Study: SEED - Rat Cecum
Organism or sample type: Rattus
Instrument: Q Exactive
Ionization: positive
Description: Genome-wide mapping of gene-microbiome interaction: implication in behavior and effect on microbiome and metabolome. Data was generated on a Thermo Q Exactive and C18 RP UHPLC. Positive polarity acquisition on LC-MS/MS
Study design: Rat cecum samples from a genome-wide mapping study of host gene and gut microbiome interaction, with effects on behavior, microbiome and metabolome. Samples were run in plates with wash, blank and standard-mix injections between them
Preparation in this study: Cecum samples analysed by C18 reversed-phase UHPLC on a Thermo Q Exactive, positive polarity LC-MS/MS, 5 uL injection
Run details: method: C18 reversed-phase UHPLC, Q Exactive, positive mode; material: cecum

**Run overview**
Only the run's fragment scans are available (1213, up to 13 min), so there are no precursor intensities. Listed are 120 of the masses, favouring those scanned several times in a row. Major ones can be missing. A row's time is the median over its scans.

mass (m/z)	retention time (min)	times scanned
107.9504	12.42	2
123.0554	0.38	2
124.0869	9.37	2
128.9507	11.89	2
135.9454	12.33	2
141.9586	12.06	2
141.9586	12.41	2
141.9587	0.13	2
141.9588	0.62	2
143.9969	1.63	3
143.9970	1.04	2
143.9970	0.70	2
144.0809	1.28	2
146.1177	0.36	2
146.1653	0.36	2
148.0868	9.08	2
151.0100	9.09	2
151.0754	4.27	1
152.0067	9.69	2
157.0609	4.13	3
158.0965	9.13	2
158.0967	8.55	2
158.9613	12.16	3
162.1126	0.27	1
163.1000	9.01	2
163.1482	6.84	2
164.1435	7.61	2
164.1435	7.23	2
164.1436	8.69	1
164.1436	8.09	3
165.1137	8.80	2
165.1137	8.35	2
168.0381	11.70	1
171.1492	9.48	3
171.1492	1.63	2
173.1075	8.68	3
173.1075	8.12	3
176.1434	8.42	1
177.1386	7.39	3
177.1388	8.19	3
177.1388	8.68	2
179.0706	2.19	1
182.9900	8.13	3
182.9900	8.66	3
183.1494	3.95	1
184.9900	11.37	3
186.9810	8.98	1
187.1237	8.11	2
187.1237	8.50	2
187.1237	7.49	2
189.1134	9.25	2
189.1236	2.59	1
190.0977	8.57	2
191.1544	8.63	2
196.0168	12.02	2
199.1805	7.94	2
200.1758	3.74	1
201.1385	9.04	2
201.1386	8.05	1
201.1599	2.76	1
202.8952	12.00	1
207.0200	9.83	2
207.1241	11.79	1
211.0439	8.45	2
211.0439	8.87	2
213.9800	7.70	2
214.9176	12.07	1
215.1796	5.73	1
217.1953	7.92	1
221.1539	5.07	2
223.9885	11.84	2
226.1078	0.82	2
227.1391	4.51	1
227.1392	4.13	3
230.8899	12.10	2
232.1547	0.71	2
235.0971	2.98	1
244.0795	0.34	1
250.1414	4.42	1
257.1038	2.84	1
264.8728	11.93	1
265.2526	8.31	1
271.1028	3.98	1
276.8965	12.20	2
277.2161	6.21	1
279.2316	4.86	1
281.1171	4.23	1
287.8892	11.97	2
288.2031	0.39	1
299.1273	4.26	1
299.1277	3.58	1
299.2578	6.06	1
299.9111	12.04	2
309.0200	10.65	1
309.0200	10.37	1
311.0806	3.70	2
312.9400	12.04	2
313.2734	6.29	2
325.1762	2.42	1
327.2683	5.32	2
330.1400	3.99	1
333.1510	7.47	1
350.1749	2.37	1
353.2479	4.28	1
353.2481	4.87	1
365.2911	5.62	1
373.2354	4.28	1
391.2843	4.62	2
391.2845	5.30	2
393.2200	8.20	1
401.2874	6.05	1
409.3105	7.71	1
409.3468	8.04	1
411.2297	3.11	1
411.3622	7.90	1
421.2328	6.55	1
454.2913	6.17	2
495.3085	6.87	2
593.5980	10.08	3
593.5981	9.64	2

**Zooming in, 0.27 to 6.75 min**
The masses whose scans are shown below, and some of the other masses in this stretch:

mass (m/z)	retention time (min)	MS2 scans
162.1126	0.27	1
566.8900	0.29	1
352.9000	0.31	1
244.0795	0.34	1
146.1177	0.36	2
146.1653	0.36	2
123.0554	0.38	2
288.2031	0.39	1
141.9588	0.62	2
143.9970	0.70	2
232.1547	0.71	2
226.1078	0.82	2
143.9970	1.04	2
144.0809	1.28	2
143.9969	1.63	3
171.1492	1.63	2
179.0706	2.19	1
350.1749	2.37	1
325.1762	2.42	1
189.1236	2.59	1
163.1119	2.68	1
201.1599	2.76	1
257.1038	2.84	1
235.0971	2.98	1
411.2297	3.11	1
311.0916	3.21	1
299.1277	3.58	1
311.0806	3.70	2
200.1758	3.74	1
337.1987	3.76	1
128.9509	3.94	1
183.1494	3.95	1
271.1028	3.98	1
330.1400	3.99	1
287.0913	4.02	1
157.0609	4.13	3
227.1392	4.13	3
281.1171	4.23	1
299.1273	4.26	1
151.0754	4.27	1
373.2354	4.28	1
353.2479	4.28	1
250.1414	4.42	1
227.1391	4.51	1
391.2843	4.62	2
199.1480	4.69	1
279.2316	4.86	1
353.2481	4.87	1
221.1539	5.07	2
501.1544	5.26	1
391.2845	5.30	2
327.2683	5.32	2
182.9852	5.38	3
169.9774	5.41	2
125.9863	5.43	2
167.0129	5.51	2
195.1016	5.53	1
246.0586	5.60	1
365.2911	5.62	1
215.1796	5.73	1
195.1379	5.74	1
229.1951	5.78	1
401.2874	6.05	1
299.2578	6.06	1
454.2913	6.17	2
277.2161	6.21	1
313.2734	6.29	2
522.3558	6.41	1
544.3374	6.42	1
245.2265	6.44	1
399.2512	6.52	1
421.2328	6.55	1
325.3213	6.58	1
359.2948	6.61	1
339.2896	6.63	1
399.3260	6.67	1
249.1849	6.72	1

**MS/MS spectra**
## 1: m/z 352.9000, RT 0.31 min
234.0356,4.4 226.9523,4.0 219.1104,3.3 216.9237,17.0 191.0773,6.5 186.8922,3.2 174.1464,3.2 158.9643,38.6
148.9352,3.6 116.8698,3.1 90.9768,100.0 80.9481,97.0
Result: Likely inorganic or metal-containing ion.

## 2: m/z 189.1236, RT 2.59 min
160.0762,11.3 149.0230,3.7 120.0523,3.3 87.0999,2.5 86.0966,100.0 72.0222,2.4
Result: Ion C8H17N2O3+, likely [M+H]+ of C8H16N2O3; structure open.
Peak formulas, by exact mass:
  86.0966: C5H12N+

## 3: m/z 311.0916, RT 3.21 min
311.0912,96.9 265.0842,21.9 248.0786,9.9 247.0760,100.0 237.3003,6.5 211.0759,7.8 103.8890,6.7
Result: Ion C18H15O5+, likely [M+H]+ of C18H14O5; structure open. This scan alone may not settle the call.
Peak formulas, by exact mass:
  311.0912: C18H15O5+ (precursor)
  247.0760: C17H11O2+ loss of CH2O2 + H2O
  211.0759: C14H11O2+

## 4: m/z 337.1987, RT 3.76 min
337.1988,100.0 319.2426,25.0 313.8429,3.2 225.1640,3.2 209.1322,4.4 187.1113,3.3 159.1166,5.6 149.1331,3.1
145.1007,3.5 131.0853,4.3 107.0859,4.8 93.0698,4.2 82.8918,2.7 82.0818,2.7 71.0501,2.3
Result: Low-mass fragments fit 159.1166 C12H15+, 149.1331 C11H17+, 131.0853 C10H11+, 107.0859 C8H11+, 93.0698 C7H9+.

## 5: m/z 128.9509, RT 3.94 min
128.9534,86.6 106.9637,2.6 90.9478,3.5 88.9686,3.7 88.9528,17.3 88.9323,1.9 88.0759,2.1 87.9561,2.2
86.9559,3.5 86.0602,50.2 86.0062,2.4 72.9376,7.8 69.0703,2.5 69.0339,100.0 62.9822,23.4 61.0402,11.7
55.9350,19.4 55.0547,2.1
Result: Likely inorganic or metal-containing ion. This scan alone may not settle the call.

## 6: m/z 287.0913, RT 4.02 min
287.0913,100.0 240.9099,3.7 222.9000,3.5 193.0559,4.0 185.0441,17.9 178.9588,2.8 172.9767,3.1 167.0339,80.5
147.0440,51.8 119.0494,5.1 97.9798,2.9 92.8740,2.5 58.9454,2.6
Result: Likely Sakuranetin, COc1cc(O)c2c(c1)OC(c1ccc(O)cc1)CC2=O (C16H14O5, [M+H]+).
Possible structures for C16H14O5 [M+H]+ (probability):
  Sakuranetin, COc1cc(O)c2c(c1)OC(c1ccc(O)cc1)CC2=O (0.72)
  other (0.28)
Peak formulas, by exact mass:
  287.0913: C16H15O5+ (precursor)
  185.0441: C8H9O5+
  167.0339: C8H7O4+
  147.0440: C9H7O2+
  119.0494: C8H7O+

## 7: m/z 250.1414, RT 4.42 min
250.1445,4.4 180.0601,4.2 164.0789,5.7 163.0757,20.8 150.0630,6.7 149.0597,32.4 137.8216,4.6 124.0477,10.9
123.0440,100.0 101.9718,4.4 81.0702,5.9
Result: Tentative formulas, best first: C12H21NNaO3+, score 0.10. Low-mass fragments fit 81.0702 C6H9+.

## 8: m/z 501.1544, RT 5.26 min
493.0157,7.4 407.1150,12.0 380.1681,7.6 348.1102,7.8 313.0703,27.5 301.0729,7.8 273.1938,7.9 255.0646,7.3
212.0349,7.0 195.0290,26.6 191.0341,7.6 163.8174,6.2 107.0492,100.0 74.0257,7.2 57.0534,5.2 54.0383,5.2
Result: Tentative composition C29H25O8+.
Peak formulas, by exact mass:
  313.0703: C17H13O6+
  255.0646: C15H11O4+
  195.0290: C9H7O5+
  191.0341: C10H7O4+
  107.0492: C7H7O+

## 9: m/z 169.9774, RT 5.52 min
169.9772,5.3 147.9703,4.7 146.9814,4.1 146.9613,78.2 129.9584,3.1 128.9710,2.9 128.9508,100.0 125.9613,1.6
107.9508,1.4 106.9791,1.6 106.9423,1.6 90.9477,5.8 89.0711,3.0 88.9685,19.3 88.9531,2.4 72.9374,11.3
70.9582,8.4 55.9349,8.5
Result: Likely inorganic or metal-containing ion.

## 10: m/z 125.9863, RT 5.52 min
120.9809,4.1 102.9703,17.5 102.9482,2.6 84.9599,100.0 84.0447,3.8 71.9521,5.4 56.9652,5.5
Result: Likely calcium adduct ion: CaC3H4NO2+.

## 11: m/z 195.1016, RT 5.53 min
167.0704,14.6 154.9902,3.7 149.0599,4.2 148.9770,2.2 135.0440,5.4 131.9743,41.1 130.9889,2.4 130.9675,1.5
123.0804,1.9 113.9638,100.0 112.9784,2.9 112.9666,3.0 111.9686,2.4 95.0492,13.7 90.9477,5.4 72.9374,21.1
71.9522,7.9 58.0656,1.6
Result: Ion C11H15O3+, likely [M+H]+ of C11H14O3; structure open. Some main peaks are unassigned, so the spectrum may be mixed.

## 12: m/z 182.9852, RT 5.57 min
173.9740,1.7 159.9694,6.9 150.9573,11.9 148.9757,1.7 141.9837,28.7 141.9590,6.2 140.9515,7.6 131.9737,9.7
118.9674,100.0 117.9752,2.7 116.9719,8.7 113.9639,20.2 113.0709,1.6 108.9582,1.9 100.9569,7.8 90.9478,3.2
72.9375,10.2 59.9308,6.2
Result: Likely inorganic or metal-containing ion.

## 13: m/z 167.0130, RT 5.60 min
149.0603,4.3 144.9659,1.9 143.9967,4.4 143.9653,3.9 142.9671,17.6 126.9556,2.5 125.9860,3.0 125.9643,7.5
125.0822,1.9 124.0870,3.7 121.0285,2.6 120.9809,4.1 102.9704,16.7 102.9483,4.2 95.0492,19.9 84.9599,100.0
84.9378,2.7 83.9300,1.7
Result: Likely inorganic or metal-containing ion.

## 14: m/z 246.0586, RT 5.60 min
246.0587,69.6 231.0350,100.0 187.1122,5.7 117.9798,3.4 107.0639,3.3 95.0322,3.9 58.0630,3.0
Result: Tentative composition C13H12NO2S+. Another ion of the same compound would help confirm this.
Peak formulas, by exact mass:
  246.0587: C13H12NO2S+ (precursor)
  231.0350: C12H9NO2S+•

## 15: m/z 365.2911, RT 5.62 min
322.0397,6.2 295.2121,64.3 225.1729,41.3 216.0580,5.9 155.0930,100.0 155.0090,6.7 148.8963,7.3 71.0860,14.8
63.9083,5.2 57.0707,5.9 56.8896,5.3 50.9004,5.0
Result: Tentative formulas, best first: C20H37N4O2+, score 0.44. Low-mass fragments fit 155.0930 C6H11N4O+, 71.0860 C5H11+.

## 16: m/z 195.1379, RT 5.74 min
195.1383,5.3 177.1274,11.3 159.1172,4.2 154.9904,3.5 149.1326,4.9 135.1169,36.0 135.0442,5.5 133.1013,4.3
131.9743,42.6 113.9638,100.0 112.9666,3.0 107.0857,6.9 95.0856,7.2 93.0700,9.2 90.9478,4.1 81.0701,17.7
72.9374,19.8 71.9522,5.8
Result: Ion C12H19O2+, likely [M+H]+ of C12H18O2; structure open. Some main peaks are unassigned, so the spectrum may be mixed.

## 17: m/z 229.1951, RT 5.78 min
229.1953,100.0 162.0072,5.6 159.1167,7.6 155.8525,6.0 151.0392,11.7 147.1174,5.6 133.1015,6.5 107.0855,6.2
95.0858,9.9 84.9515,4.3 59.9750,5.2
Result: The ion is C17H25+. This scan alone may not settle the call.
Possible structures (probability):
  CC1(CO)CCCC2(C)C3=C(C=CCC3)CCC12 as [M+H-H2O]+ (0.05)
  CC12CCCC(O)(C1)C1CC3(CCCC3)C1C(O)C2 as [M+H-2H2O]+ (0.04)
  Acetylcedrene, CC(=O)C1=C(C)C2CC3(C1)C(C)CCC3C2(C)C as [M+H-H2O]+ (0.03)
  other (0.88)
Peak formulas, by exact mass:
  229.1953: C17H25+ (precursor)
  159.1167: C12H15+ loss of C5H10
  147.1174: C11H15+ loss of C6H10
  133.1015: C10H13+ loss of C7H12
  107.0855: C8H11+
  95.0858: C7H11+

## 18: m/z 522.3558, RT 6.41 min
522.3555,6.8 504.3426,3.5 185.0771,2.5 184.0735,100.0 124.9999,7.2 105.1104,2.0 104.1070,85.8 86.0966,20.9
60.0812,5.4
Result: [M+H]+ of LPC 18:1, C26H52NO7P (rule-based lipid annotation). Double-bond position and branching are not determined.
Peak formulas, by exact mass:
  522.3555: C26H53NO7P+ (precursor)
  184.0735: C5H15NO4P+
  124.9999: C2H6O4P+
  104.1070: C5H14NO+
  86.0966: C5H12N+
  60.0812: C3H10N+

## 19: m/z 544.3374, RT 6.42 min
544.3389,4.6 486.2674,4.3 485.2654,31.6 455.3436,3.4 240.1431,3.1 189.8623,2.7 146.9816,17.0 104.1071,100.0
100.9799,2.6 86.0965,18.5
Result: Elutes with scan 18, and together they fit one molecule, C26H52NO7P, as [M+H]+ there and [M+Na]+ here. The ion is then C26H52NNaO7P+.
Peak formulas, by exact mass:
  544.3389: C26H52NNaO7P+ (precursor)
  485.2654: C23H43NaO7P+ loss of C3H9N
  146.9816: C2H5NaO4P+
  104.1071: C5H14NO+
  86.0965: C5H12N+

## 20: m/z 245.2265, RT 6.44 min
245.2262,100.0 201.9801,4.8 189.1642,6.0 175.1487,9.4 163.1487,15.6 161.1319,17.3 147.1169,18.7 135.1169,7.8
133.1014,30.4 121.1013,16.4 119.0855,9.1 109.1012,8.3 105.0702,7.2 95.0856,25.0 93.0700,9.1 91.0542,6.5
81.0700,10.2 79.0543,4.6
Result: The ion is C18H29+.
Peak formulas, by exact mass:
  245.2262: C18H29+ (precursor)
  189.1642: C14H21+ loss of C4H8
  175.1487: C13H19+ loss of C5H10
  163.1487: C12H19+ loss of C6H10
  161.1319: C12H17+ loss of C6H12
  147.1169: C11H15+ loss of C7H14
  135.1169: C10H15+
  133.1014: C10H13+
  121.1013: C9H13+
  119.0855: C9H11+
  109.1012: C8H13+
  105.0702: C8H9+
  95.0856: C7H11+
  93.0700: C7H9+
  91.0542: C7H7+
  81.0700: C6H9+
  79.0543: C6H7+

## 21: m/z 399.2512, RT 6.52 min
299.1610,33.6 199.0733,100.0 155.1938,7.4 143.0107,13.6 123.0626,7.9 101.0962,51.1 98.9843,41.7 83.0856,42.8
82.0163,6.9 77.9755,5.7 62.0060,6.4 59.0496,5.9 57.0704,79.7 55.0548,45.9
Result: Best structure, with high confidence: Tri(butoxyethyl)phosphate, CCCCOCCOP(=O)(OCCOCCCC)OCCOCCCC (C18H39O7P, [M+H]+).
Possible structures for C18H39O7P [M+H]+ (probability):
  Tri(butoxyethyl)phosphate, CCCCOCCOP(=O)(OCCOCCCC)OCCOCCCC (0.97)
  other (0.03)
Peak formulas, by exact mass:
  299.1610: C12H28O6P+ from *OP(=O)(OCCOCCCC)OCCOCCCC
  199.0733: C6H16O5P+
  143.0107: C2H8O5P+
  101.0962: C6H13O+ from *CCOCCCC
  98.9843: H4O4P+
  83.0856: C6H11+
  59.0496: C3H7O+
  57.0704: C4H9+ from *CCCC
  55.0548: C4H7+

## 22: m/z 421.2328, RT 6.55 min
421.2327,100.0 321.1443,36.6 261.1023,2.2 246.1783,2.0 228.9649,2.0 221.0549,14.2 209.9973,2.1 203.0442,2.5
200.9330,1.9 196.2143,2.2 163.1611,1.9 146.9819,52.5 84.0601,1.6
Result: Appears at about the same time as scan 21, and together they fit one molecule, C18H39O7P, as [M+H]+ there and [M+Na]+ here. The ion is then C18H39NaO7P+.
Possible structures for C18H39O7P [M+Na]+ (probability):
  Tri(butoxyethyl)phosphate, CCCCOCCOP(=O)(OCCOCCCC)OCCOCCCC (0.17)
  other (0.83)
Peak formulas, by exact mass:
  421.2327: C18H39NaO7P+ (precursor)
  321.1443: C12H27NaO6P+
  221.0549: C6H15NaO5P+
  203.0442: C6H13NaO4P+
  146.9819: C2H5NaO4P+

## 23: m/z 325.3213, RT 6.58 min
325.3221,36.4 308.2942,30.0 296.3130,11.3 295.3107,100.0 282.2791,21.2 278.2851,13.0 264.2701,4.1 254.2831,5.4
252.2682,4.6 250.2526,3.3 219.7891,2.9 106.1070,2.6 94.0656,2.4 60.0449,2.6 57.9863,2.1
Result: The ion is C20H41N2O+.
Peak formulas, by exact mass:
  325.3221: C20H41N2O+ (precursor)
  308.2942: C20H38NO+ loss of NH3
  295.3107: C19H39N2+ loss of CH2O
  282.2791: C18H36NO+ loss of C2H5N
  278.2851: C19H36N+ loss of CH5NO
  252.2682: C17H34N+ loss of C3H7NO

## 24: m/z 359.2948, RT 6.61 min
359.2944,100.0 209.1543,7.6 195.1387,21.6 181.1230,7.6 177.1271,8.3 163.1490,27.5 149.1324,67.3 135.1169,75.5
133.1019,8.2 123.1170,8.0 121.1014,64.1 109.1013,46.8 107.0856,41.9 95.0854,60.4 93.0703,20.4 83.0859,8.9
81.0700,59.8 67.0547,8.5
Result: Neutral formula C24H40O3 ([M+H-H2O]+); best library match Lithocholic acid, SMILES CC(CCC(=O)O)C1CCC2C3CCC4CC(O)CCC4(C)C3CCC12C.
Peak formulas, by exact mass:
  359.2944: C24H39O2+ (precursor)
  209.1543: C13H21O2+
  195.1387: C12H19O2+
  181.1230: C11H17O2+
  177.1271: C12H17O+
  163.1490: C12H19+
  149.1324: C11H17+
  135.1169: C10H15+
  133.1019: C10H13+
  123.1170: C9H15+
  121.1014: C9H13+
  109.1013: C8H13+
  107.0856: C8H11+
  95.0854: C7H11+
  93.0703: C7H9+
  83.0859: C6H11+
  81.0700: C6H9+
  67.0547: C5H7+

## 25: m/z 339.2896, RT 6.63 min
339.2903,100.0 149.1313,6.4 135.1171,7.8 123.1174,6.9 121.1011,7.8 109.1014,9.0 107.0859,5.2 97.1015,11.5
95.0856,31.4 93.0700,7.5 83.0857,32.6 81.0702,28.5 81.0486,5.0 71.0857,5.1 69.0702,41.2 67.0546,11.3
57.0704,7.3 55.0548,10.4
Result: Ion C21H39O3+, likely [M+H-H2O]+ of C21H40O4; structure open.
Peak formulas, by exact mass:
  339.2903: C21H39O3+ (precursor)
  135.1171: C10H15+
  123.1174: C9H15+
  121.1011: C9H13+
  109.1014: C8H13+
  107.0859: C8H11+
  97.1015: C7H13+
  95.0856: C7H11+
  93.0700: C7H9+
  83.0857: C6H11+
  81.0702: C6H9+
  71.0857: C5H11+
  69.0702: C5H9+
  67.0546: C5H7+
  57.0704: C4H9+
  55.0548: C4H7+

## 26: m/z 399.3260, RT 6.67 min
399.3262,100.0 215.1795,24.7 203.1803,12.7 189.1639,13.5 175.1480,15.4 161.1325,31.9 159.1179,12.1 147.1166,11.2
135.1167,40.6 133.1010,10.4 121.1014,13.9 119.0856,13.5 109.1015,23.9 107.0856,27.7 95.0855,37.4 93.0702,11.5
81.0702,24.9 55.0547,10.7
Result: The ion is C27H43O2+.
Peak formulas, by exact mass:
  399.3262: C27H43O2+ (precursor)
  215.1795: C16H23+
  203.1803: C15H23+
  189.1639: C14H21+
  175.1480: C13H19+
  161.1325: C12H17+
  159.1179: C12H15+
  147.1166: C11H15+
  135.1167: C10H15+
  133.1010: C10H13+
  121.1014: C9H13+
  119.0856: C9H11+
  109.1015: C8H13+
  107.0856: C8H11+
  95.0855: C7H11+
  93.0702: C7H9+
  81.0702: C6H9+
  55.0547: C4H7+

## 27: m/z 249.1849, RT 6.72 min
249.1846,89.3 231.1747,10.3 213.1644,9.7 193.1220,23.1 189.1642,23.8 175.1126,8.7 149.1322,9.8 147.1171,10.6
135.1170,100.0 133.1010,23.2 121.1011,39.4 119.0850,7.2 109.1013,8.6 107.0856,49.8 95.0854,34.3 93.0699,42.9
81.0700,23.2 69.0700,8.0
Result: The ion is C16H25O2+.
Peak formulas, by exact mass:
  249.1846: C16H25O2+ (precursor)
  231.1747: C16H23O+ loss of H2O
  213.1644: C16H21+ loss of 2 H2O
  193.1220: C12H17O2+ loss of C4H8
  189.1642: C14H21+ loss of C2H4O2
  175.1126: C12H15O+ loss of C4H10O
  149.1322: C11H17+
  147.1171: C11H15+
  135.1170: C10H15+
  133.1010: C10H13+
  121.1011: C9H13+
  119.0850: C9H11+
  109.1013: C8H13+
  107.0856: C8H11+
  95.0854: C7H11+
  93.0699: C7H9+
  81.0700: C6H9+
  69.0700: C5H9+

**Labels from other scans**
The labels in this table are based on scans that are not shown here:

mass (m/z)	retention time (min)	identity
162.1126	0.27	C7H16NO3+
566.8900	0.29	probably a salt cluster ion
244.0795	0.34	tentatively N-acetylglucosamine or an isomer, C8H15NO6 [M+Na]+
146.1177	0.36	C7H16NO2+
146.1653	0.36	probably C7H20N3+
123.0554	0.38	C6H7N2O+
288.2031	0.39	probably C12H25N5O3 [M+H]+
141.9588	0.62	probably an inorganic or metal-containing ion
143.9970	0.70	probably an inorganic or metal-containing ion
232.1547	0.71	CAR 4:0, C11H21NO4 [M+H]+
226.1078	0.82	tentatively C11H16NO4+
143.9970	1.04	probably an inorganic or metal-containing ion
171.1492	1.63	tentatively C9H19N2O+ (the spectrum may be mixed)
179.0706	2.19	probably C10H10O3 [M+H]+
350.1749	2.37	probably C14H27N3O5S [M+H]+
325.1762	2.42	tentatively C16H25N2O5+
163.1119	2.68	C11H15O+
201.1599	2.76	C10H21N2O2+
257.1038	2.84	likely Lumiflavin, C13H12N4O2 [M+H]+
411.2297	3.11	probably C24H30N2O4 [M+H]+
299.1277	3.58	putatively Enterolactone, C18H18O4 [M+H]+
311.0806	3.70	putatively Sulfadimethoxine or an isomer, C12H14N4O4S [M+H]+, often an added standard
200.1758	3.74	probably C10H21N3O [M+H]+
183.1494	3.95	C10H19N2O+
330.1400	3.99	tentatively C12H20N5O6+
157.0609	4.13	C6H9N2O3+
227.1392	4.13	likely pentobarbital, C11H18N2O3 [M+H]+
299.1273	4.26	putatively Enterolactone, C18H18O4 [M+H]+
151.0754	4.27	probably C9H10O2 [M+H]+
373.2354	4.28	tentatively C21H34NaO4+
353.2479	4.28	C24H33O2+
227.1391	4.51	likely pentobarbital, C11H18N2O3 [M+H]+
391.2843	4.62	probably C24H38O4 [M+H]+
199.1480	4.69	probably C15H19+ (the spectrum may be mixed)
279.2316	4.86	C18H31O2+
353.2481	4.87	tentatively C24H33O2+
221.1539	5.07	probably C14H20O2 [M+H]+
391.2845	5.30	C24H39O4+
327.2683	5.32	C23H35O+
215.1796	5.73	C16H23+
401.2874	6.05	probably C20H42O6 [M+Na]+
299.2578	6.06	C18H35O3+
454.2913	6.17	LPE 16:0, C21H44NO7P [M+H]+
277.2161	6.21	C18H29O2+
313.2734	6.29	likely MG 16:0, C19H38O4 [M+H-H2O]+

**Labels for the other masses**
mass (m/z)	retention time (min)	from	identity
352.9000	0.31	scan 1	probably an inorganic or metal-containing ion
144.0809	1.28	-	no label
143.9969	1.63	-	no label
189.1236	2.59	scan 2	probably C8H16N2O3 [M+H]+
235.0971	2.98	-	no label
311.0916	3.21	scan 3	probably C18H14O5 [M+H]+
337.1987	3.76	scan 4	no label
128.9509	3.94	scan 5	probably an inorganic or metal-containing ion
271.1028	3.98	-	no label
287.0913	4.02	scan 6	likely Sakuranetin, C16H14O5 [M+H]+
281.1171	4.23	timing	probably [M+H-H2O]+ of the molecule that gives 299.1273 (putatively Enterolactone)
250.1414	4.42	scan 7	no label
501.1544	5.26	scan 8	tentatively C29H25O8+
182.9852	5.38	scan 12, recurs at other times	probably an inorganic or metal-containing ion (perhaps background, or a peak's tail)
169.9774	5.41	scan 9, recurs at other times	probably an inorganic or metal-containing ion (perhaps background, or a peak's tail)
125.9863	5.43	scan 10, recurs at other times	probably a calcium adduct ion (perhaps background, or a peak's tail)
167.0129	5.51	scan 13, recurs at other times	probably an inorganic or metal-containing ion (perhaps background, or a peak's tail)
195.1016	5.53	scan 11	probably C11H14O3 [M+H]+ (the spectrum may be mixed)
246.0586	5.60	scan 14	tentatively C13H12NO2S+
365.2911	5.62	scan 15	no label
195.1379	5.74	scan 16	probably C12H18O2 [M+H]+ (the spectrum may be mixed)
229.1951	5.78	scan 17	probably C17H25+
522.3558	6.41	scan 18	LPC 18:1, C26H52NO7P [M+H]+
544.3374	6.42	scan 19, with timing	probably [M+Na]+ of the molecule that gives 522.3558 (LPC 18:1)
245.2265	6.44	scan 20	C18H29+
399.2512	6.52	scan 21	Tri(butoxyethyl)phosphate, C18H39O7P [M+H]+, usually a lab contaminant
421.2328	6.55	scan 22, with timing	probably [M+Na]+ of the molecule that gives 399.2512 (Tri(butoxyethyl)phosphate), usually a lab contaminant
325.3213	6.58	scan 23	C20H41N2O+
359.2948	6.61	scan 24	putatively Lithocholic acid, C24H40O3 [M+H-H2O]+
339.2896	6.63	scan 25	probably C21H40O4 [M+H-H2O]+
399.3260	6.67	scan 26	C27H43O2+
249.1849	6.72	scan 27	C16H25O2+

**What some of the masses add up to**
- At 4.26 min, 2 masses probably come from one molecule, putatively Enterolactone (C18H18O4): 299.1273 [M+H]+ and 281.1171 [M+H-H2O]+.
- At 6.41 min, 2 masses probably come from one molecule, LPC 18:1 (C26H52NO7P): 522.3558 [M+H]+ and 544.3374 [M+Na]+.
- At 6.52 min, 2 masses probably come from one molecule, Tri(butoxyethyl)phosphate (C18H39O7P), usually a lab contaminant: 399.2512 [M+H]+ and 421.2328 [M+Na]+.